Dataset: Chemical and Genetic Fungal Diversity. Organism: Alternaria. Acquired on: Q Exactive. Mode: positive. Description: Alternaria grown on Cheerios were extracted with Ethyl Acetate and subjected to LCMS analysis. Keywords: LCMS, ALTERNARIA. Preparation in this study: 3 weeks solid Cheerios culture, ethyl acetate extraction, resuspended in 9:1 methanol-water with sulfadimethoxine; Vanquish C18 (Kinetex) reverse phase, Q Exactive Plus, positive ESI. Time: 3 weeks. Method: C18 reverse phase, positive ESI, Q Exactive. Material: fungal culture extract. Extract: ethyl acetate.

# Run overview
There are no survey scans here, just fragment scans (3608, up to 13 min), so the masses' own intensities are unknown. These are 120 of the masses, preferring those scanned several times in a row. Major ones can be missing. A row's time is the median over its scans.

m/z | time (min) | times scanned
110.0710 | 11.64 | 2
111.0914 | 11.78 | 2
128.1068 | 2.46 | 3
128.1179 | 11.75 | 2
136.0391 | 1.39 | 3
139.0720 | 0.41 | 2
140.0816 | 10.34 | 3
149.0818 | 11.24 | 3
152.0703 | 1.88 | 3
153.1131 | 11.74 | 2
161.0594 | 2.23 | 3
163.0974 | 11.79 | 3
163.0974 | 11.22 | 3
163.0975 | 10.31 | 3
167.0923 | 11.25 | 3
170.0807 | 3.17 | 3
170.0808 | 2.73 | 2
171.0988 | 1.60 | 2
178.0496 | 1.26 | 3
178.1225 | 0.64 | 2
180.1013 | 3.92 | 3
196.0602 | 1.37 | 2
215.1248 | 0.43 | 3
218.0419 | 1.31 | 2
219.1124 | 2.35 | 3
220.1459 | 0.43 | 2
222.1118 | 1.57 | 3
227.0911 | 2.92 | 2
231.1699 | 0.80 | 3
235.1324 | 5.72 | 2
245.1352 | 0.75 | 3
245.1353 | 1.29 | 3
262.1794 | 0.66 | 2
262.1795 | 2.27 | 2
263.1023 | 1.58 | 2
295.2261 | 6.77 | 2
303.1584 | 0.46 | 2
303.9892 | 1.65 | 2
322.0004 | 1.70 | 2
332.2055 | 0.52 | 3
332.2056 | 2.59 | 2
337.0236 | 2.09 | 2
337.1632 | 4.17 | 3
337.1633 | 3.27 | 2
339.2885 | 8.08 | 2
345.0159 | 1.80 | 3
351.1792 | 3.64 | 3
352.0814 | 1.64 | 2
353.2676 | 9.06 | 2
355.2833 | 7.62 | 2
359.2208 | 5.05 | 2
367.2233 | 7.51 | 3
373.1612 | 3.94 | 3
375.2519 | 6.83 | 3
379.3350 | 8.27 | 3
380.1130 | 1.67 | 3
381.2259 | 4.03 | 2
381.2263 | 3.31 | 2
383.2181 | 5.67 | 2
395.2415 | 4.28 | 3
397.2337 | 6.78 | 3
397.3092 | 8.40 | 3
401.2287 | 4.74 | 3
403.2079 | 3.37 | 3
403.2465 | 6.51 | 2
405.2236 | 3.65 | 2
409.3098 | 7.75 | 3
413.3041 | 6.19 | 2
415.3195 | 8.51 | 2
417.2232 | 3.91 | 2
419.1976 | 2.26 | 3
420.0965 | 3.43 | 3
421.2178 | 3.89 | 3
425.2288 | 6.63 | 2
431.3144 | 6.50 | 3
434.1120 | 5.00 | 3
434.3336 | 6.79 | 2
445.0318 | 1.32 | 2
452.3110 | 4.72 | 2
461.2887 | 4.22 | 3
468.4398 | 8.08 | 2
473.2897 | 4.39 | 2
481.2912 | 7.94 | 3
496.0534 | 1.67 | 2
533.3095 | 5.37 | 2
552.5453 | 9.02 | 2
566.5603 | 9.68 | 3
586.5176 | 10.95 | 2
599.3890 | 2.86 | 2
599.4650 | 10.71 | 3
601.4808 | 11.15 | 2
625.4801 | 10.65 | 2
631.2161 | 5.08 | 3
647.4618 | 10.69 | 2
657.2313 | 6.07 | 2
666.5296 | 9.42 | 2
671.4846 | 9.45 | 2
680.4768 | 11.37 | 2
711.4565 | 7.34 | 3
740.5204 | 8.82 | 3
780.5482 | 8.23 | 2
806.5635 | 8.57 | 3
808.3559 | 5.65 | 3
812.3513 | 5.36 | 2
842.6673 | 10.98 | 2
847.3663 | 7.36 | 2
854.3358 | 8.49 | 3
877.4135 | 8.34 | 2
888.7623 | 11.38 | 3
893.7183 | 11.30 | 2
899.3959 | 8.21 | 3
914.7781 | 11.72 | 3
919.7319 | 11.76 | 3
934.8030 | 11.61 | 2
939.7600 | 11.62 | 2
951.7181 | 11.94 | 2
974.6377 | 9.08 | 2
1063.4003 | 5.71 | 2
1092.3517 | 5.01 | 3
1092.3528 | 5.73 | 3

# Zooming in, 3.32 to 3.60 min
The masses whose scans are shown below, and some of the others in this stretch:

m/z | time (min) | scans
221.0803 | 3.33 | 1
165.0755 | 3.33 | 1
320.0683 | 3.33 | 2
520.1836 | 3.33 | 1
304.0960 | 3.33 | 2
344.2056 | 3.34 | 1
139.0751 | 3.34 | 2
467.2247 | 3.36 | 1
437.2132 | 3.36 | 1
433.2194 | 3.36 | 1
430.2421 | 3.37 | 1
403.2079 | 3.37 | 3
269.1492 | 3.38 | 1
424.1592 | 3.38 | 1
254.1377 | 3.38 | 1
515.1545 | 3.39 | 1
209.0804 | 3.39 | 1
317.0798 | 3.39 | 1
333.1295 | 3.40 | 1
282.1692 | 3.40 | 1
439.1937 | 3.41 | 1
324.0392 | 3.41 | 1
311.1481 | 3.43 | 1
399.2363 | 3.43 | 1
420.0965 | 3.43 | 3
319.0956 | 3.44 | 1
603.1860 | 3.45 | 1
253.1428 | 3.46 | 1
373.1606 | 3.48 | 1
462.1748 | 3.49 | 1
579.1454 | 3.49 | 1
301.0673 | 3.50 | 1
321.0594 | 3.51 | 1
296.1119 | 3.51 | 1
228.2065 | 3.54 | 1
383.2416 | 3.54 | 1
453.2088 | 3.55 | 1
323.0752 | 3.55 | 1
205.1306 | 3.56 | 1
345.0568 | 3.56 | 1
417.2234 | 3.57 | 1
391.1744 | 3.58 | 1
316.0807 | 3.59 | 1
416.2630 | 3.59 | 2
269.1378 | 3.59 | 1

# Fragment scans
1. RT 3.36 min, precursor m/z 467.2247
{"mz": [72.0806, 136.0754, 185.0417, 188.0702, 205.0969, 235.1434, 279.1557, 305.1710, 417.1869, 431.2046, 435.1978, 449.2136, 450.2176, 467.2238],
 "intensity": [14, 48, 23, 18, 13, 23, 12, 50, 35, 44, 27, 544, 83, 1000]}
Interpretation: C22H36NaO9+; most likely C22H36O9 as [M+Na]+. No structure assigned.
Assigned peaks: 185.0417 = C6H10NaO5+; 305.1710 = C16H26NaO4+; 435.1978 = C21H32NaO8+; 449.2136 = C22H34NaO8+; 467.2238 = precursor

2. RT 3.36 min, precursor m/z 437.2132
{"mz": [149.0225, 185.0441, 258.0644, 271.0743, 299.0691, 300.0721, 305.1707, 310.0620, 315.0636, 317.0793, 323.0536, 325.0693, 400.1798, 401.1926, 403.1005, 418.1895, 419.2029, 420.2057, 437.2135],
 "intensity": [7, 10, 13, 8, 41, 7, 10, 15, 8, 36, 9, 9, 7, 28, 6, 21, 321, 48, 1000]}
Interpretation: C21H34NaO8+; most likely C21H34O8 as [M+Na]+. No structure assigned.
Assigned peaks: 419.2029 = C21H32NaO7+; 437.2135 = precursor

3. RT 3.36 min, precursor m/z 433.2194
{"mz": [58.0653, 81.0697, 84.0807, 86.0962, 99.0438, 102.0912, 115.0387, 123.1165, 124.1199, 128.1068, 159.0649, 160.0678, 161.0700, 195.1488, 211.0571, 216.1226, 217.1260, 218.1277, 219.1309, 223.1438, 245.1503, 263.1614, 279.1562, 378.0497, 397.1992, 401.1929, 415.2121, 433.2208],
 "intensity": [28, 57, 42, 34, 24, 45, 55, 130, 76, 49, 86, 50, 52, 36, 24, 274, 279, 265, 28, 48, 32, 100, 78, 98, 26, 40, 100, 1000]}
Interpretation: Losses from the precursor: CH4O to 401.1929. Low-mass fragments fit 159.0649 C7H11O4+, 128.1068 C7H14NO+, 123.1165 C9H15+, 115.0387 C5H7O3+, 102.0912 C5H12NO+, 99.0438 C5H7O2+, 86.0962 C5H12N+, 84.0807 C5H10N+, 81.0697 C6H9+, 58.0653 C3H8N+. Possible markers: 84.0807 (lysine or pipecolate immonium). No confident formula. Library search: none.

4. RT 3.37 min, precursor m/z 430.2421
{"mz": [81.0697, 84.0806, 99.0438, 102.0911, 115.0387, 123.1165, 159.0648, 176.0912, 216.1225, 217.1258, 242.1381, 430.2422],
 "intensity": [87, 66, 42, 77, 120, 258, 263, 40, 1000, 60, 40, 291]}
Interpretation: Likely COC(=O)CCC(=O)OCCN1C(C)(C)CC(OC(=O)CCC(=O)OC)CC1(C)C (C21H35NO8, [M+H]+). Class: Carboxylic acids and derivatives.
Assigned peaks: 81.0697 = C6H9+; 84.0806 = C5H10N+ tetrahydropyridinium (piperidine type); 99.0438 = C5H7O2+; 102.0911 = C5H12NO+; 115.0387 = C5H7O3+ (*C(=O)CCC(=O)OC); 123.1165 = C9H15+; 159.0648 = C7H11O4+ (*CCOC(=O)CCC(=O)OC); 216.1225 = C10H18NO4+; 242.1381 = C12H20NO4+; 430.2422 = precursor
Possible structures for C21H35NO8 [M+H]+ (probability): COC(=O)CCC(=O)OCCN1C(C)(C)CC(OC(=O)CCC(=O)OC)CC1(C)C (0.78); something else (0.22)

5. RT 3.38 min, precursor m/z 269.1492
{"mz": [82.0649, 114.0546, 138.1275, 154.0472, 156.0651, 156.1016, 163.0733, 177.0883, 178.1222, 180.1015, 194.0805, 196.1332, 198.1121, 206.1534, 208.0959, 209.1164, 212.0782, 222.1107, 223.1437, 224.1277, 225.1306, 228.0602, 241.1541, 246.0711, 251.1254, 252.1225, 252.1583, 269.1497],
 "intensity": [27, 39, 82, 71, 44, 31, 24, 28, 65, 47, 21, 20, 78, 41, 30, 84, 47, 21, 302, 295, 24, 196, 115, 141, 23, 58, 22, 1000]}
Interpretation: Tentative composition C13H21N2O4+.
Assigned peaks: 82.0649 = C5H8N+; 114.0546 = C5H8NO2+; 138.1275 = C9H16N+; 156.0651 = C7H10NO3+; 156.1016 = C8H14NO2+; 178.1222 = C11H16NO+; 180.1015 = C10H14NO2+; 194.0805 = C10H12NO3+; 196.1332 = C11H18NO2+; 198.1121 = C10H16NO3+; 208.0959 = C11H14NO3+; 209.1164 = C12H17O3+; 212.0782 = C9H12N2O4+•; 223.1437 = C12H19N2O2+; 224.1277 = C12H18NO3+; 241.1541 = C12H21N2O3+; 252.1225 = C13H18NO4+; 269.1497 = precursor

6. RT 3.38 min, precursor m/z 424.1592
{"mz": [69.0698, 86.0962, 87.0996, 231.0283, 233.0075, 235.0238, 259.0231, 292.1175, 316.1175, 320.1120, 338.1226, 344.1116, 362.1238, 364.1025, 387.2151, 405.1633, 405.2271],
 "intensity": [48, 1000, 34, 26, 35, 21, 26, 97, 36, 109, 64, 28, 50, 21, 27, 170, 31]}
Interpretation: C20H26NO9+; most likely C20H25NO9 as [M+H]+. No structure assigned.
Assigned peaks: 69.0698 = C5H9+; 86.0962 = C5H12N+; 292.1175 = C15H18NO5+; 320.1120 = C16H18NO6+; 338.1226 = C16H20NO7+; 362.1238 = C18H20NO7+

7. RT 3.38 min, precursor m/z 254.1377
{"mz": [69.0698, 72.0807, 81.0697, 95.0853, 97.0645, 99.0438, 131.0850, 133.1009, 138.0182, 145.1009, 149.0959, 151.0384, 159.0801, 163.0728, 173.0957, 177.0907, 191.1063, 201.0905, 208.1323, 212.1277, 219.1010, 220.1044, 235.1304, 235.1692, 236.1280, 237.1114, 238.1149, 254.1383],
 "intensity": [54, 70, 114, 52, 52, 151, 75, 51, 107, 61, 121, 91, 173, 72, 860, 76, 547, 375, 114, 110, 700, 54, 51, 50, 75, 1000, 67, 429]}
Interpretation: The ion is C13H20NO4+.
Assigned peaks: 69.0698 = C5H9+; 81.0697 = C6H9+; 95.0853 = C7H11+; 97.0645 = C6H9O+; 99.0438 = C5H7O2+; 131.0850 = C10H11+; 133.1009 = C10H13+; 145.1009 = C11H13+; 149.0959 = C10H13O+; 151.0384 = C8H7O3+; 159.0801 = C11H11O+; 173.0957 = C12H13O+; 177.0907 = C11H13O2+; 191.1063 = C12H15O2+; 201.0905 = C13H13O2+; 208.1323 = C12H18NO2+; 212.1277 = C11H18NO3+; 219.1010 = C13H15O3+; 236.1280 = C13H18NO3+; 237.1114 = C13H17O4+; 254.1383 = precursor

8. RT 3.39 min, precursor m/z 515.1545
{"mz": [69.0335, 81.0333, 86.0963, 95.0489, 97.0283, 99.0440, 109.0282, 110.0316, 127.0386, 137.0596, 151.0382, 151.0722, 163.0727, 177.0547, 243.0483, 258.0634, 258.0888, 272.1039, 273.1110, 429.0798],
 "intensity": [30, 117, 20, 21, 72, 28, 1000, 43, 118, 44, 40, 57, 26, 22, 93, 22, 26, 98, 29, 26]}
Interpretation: Low-mass fragments fit 127.0386 C6H7O3+, 109.0282 C6H5O2+, 97.0283 C5H5O2+, 81.0333 C5H5O+. No confident formula. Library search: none.

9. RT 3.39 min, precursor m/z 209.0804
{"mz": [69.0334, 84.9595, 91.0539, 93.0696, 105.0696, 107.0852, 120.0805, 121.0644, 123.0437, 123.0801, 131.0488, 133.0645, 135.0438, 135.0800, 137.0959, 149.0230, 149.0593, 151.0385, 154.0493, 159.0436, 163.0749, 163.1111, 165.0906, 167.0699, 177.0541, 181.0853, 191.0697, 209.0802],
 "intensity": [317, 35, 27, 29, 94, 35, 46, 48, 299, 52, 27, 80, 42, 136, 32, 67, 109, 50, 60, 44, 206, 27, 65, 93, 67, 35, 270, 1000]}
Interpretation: Formula only (level 4): ion C11H13O4+; adduct uncertain.
Assigned peaks: 69.0334 = C4H5O+; 91.0539 = C7H7+; 93.0696 = C7H9+; 105.0696 = C8H9+; 107.0852 = C8H11+; 121.0644 = C8H9O+; 123.0437 = C7H7O2+; 123.0801 = C8H11O+; 131.0488 = C9H7O+; 133.0645 = C9H9O+; 135.0438 = C8H7O2+; 135.0800 = C9H11O+; 137.0959 = C9H13O+; 149.0230 = C8H5O3+; 149.0593 = C9H9O2+; 151.0385 = C8H7O3+; 159.0436 = C10H7O2+; 163.0749 = C10H11O2+; 165.0906 = C10H13O2+; 167.0699 = C9H11O3+; 177.0541 = C10H9O3+; 181.0853 = C10H13O3+; 191.0697 = C11H11O3+; 209.0802 = precursor

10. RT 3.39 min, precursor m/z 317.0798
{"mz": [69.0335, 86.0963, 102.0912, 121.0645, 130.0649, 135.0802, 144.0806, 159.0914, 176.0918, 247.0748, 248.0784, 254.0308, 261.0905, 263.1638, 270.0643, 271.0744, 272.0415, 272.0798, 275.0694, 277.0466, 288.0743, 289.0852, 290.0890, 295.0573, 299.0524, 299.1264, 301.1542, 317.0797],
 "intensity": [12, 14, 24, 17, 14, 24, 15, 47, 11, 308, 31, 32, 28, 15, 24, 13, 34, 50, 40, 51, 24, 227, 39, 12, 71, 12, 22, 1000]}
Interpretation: The ion is C20H13O4+.
Assigned peaks: 247.0748 = C17H11O2+; 261.0905 = C18H13O2+; 271.0744 = C19H11O2+; 275.0694 = C18H11O3+; 289.0852 = C19H13O3+; 317.0797 = precursor

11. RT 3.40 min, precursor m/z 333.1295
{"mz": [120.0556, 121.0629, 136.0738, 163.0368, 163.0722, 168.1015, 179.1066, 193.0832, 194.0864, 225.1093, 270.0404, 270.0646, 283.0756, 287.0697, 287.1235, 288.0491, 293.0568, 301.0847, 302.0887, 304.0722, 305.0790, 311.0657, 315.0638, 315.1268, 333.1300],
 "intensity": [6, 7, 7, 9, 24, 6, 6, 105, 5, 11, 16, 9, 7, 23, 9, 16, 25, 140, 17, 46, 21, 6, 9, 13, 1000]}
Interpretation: Tentative composition C16H22NaO6+. A better scan would help confirm this.

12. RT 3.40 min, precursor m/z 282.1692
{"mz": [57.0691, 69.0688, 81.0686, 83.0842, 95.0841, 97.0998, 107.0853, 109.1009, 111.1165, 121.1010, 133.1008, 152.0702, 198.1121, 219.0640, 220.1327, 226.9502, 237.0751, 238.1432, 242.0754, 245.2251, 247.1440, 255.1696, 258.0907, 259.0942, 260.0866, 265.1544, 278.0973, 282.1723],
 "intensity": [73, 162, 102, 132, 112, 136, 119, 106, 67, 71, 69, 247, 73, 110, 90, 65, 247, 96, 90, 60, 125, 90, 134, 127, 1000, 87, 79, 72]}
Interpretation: The ion is C15H24NO4+. A better scan would help confirm this. Much of the strong signal is not assigned to this ion.

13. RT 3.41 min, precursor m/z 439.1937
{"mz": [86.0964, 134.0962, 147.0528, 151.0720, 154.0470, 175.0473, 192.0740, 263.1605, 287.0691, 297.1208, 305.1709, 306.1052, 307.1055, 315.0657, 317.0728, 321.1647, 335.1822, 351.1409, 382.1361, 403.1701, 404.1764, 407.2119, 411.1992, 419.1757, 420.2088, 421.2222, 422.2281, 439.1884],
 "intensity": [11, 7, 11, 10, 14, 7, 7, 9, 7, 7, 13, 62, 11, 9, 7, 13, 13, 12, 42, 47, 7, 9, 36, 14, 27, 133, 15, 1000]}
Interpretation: Losses from the precursor: CO to 411.1992. Low-mass fragments fit 134.0962 C9H12N+, 86.0964 C5H12N+. No confident formula. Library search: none.

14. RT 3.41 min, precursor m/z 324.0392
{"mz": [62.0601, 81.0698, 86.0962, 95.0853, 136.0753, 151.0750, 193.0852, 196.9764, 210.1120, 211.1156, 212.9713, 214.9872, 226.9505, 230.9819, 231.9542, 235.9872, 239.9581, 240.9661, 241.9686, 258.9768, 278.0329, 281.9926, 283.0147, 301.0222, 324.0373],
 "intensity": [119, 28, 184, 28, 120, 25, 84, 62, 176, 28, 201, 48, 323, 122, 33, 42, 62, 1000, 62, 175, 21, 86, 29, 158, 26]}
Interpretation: Low-mass fragments fit 136.0753 C8H10NO+, 86.0962 C5H12N+, 62.0601 C2H8NO+. Possible markers: 86.0962 (leucine or isoleucine immonium). Candidate ion formulas, none certain: C12H16Cl2NO5+, score 0.32. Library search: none.

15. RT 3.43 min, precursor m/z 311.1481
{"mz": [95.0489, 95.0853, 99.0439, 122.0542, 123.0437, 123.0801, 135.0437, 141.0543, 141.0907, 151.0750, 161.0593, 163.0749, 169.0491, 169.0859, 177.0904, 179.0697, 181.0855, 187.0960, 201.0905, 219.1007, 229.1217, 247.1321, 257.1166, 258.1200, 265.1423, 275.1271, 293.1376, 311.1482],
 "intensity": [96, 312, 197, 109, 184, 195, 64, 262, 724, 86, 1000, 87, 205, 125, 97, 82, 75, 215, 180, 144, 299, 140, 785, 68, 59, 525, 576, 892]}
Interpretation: C16H23O6+; most likely C16H22O6 as [M+H]+. No structure assigned.
Assigned peaks: 95.0489 = C6H7O+; 95.0853 = C7H11+; 99.0439 = C5H7O2+; 123.0437 = C7H7O2+; 123.0801 = C8H11O+; 135.0437 = C8H7O2+; 141.0543 = C7H9O3+; 141.0907 = C8H13O2+; 151.0750 = C9H11O2+; 161.0593 = C10H9O2+; 163.0749 = C10H11O2+; 169.0491 = C8H9O4+; 169.0859 = C9H13O3+; 177.0904 = C11H13O2+; 179.0697 = C10H11O3+; 181.0855 = C10H13O3+; 187.0960 = C9H15O4+; 201.0905 = C13H13O2+; 219.1007 = C13H15O3+; 229.1217 = C15H17O2+; 247.1321 = C15H19O3+; 257.1166 = C16H17O3+; 265.1423 = C15H21O4+; 275.1271 = C16H19O4+; 293.1376 = C16H21O5+; 311.1482 = precursor

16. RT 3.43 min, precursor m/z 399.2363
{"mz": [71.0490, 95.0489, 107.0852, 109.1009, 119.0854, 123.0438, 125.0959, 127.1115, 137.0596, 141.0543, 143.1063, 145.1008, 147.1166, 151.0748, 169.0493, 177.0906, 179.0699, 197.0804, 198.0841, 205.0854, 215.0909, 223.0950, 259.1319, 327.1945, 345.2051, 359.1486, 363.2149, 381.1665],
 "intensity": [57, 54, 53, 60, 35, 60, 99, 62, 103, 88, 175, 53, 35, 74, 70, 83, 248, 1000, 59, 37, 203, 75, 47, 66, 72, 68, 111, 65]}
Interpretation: C21H35O7+; most likely C21H34O7 as [M+H]+. No structure assigned.
Assigned peaks: 71.0490 = C4H7O+; 95.0489 = C6H7O+; 107.0852 = C8H11+; 109.1009 = C8H13+; 123.0438 = C7H7O2+; 125.0959 = C8H13O+; 127.1115 = C8H15O+; 137.0596 = C8H9O2+; 141.0543 = C7H9O3+; 143.1063 = C8H15O2+; 145.1008 = C11H13+; 151.0748 = C9H11O2+; 169.0493 = C8H9O4+; 177.0906 = C11H13O2+; 179.0699 = C10H11O3+; 197.0804 = C10H13O4+; 215.0909 = C10H15O5+; 327.1945 = C21H27O3+; 345.2051 = C21H29O4+; 363.2149 = C21H31O5+

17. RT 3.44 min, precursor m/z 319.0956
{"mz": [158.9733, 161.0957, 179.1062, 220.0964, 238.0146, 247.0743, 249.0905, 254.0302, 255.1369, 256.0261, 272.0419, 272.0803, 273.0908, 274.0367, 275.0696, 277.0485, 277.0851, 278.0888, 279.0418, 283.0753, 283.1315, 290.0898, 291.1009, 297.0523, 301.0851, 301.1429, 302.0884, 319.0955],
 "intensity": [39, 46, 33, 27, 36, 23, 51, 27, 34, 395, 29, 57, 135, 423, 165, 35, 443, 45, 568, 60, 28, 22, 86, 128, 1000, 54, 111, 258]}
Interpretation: The ion is C20H15O4+.
Assigned peaks: 249.0905 = C17H13O2+; 273.0908 = C19H13O2+; 275.0696 = C18H11O3+; 277.0851 = C18H13O3+; 283.0753 = C20H11O2+; 291.1009 = C19H15O3+; 301.0851 = C20H13O3+; 319.0955 = precursor

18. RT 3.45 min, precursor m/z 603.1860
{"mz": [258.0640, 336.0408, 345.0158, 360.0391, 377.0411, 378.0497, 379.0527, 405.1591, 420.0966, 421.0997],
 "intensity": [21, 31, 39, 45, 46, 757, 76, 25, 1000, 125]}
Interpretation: Tentative composition C34H27N4O7+. This ion alone may not settle the call.
Assigned peaks: 420.0966 = C25H14N3O4+

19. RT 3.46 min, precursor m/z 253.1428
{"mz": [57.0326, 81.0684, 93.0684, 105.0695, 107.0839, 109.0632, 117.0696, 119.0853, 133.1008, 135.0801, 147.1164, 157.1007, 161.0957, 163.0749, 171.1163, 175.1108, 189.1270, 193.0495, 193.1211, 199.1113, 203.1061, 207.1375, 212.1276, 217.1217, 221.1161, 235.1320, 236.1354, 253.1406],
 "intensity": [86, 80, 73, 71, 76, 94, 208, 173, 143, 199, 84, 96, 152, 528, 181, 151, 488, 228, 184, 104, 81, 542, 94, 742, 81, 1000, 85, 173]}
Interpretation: C14H21O4+; most likely C14H20O4 as [M+H]+. No structure assigned.
Assigned peaks: 57.0326 = C3H5O+; 105.0695 = C8H9+; 117.0696 = C9H9+; 119.0853 = C9H11+; 133.1008 = C10H13+; 135.0801 = C9H11O+; 147.1164 = C11H15+; 157.1007 = C12H13+; 161.0957 = C11H13O+; 163.0749 = C10H11O2+; 171.1163 = C13H15+; 175.1108 = C12H15O+; 189.1270 = C13H17O+; 193.1211 = C12H17O2+; 199.1113 = C14H15O+; 203.1061 = C13H15O2+; 207.1375 = C13H19O2+; 217.1217 = C14H17O2+; 221.1161 = C13H17O3+; 235.1320 = C14H19O3+; 253.1406 = precursor

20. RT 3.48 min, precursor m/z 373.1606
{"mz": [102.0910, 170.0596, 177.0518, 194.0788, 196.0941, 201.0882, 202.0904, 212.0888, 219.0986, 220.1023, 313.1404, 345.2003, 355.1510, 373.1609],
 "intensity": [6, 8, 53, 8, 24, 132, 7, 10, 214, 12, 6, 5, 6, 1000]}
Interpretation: C19H26NaO6+; most likely C19H26O6 as [M+Na]+. No structure assigned.
Assigned peaks: 177.0518 = C8H10NaO3+; 201.0882 = C11H14NaO2+; 219.0986 = C11H16NaO3+; 373.1609 = precursor
Possible structures for C19H26O6 [M+Na]+ (probability): CC1=CC(O)C2C(=O)OC(C)CC=CC(=O)C(O)C(O)CC=CC2C1 (0.13); CC(O)(C=CC1CC=CC(=O)O1)C(O)CC(O)C=CC=CC=CCO (0.03); something else (0.84)

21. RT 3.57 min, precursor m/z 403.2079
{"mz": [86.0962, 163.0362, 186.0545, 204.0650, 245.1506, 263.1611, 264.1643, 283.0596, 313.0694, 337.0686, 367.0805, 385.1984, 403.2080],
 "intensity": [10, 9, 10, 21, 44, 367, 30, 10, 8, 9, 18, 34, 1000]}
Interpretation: C21H32NaO6+; most likely C21H32O6 as [M+Na]+. No structure assigned.
Assigned peaks: 245.1506 = C14H22NaO2+; 263.1611 = C14H24NaO3+; 385.1984 = C21H30NaO5+; 403.2080 = precursor

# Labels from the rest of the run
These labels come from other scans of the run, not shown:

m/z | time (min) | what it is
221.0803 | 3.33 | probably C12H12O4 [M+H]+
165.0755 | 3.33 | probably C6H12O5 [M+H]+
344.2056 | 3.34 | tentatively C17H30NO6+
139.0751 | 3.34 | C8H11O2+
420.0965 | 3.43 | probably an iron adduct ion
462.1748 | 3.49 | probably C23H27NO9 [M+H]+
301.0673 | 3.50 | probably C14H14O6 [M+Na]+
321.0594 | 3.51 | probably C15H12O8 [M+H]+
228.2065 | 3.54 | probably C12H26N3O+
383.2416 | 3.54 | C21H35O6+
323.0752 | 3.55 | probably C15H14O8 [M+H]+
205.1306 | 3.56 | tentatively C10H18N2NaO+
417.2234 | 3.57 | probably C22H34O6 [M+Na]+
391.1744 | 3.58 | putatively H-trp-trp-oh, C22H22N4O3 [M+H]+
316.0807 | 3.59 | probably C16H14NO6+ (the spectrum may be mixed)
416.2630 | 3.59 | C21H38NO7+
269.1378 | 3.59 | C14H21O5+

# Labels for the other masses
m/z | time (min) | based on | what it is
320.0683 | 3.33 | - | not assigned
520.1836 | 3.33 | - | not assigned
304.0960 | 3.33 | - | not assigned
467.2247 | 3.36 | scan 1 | probably C22H36O9 [M+Na]+
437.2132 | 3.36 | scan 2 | probably C21H34O8 [M+Na]+
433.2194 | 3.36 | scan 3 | not assigned
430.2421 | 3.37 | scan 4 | likely COC(=O)CCC(=O)OCCN1C(C)(C)CC(OC(=O)CCC(=O)OC)CC1(C)C, C21H35NO8 [M+H]+, usually a lab contaminant
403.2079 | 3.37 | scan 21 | probably C21H32O6 [M+Na]+
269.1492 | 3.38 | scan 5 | tentatively C13H21N2O4+
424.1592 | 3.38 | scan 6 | probably C20H25NO9 [M+H]+
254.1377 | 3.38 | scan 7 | C13H20NO4+
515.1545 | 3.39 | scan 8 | not assigned
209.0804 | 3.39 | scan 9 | C11H13O4+
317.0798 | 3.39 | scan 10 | C20H13O4+
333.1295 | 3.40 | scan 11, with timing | probably [M+Na]+ of the molecule that gives 311.1481 (C16H22O6)
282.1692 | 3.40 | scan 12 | probably C15H24NO4+ (the spectrum may be mixed)
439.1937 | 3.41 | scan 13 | not assigned
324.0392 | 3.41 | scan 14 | not assigned
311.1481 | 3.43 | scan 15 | probably C16H22O6 [M+H]+
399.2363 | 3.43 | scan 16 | probably C21H34O7 [M+H]+
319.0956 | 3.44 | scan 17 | C20H15O4+
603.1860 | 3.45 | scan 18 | tentatively C34H27N4O7+
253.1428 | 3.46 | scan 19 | probably C14H20O4 [M+H]+
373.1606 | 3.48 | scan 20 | probably C19H26O6 [M+Na]+
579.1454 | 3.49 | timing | probably [2M+Na]+ of the molecule that gives 301.0673 (C14H14O6)
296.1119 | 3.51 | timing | probably [M+NH4]+ of the molecule that gives 301.0673 (C14H14O6)
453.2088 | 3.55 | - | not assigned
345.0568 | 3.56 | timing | probably [M+Na]+ of the molecule that gives 323.0752 (C15H14O8)

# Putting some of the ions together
- At 3.43 min, 2 masses probably come from one molecule, C16H22O6: 311.1481 [M+H]+ and 333.1295 [M+Na]+.
- At 3.50 min, 3 masses probably come from one molecule, C14H14O6: 301.0673 [M+Na]+, 296.1119 [M+NH4]+ and 579.1454 [2M+Na]+.
- At 3.55 min, 2 masses probably come from one molecule, C15H14O8: 323.0752 [M+H]+ and 345.0568 [M+Na]+.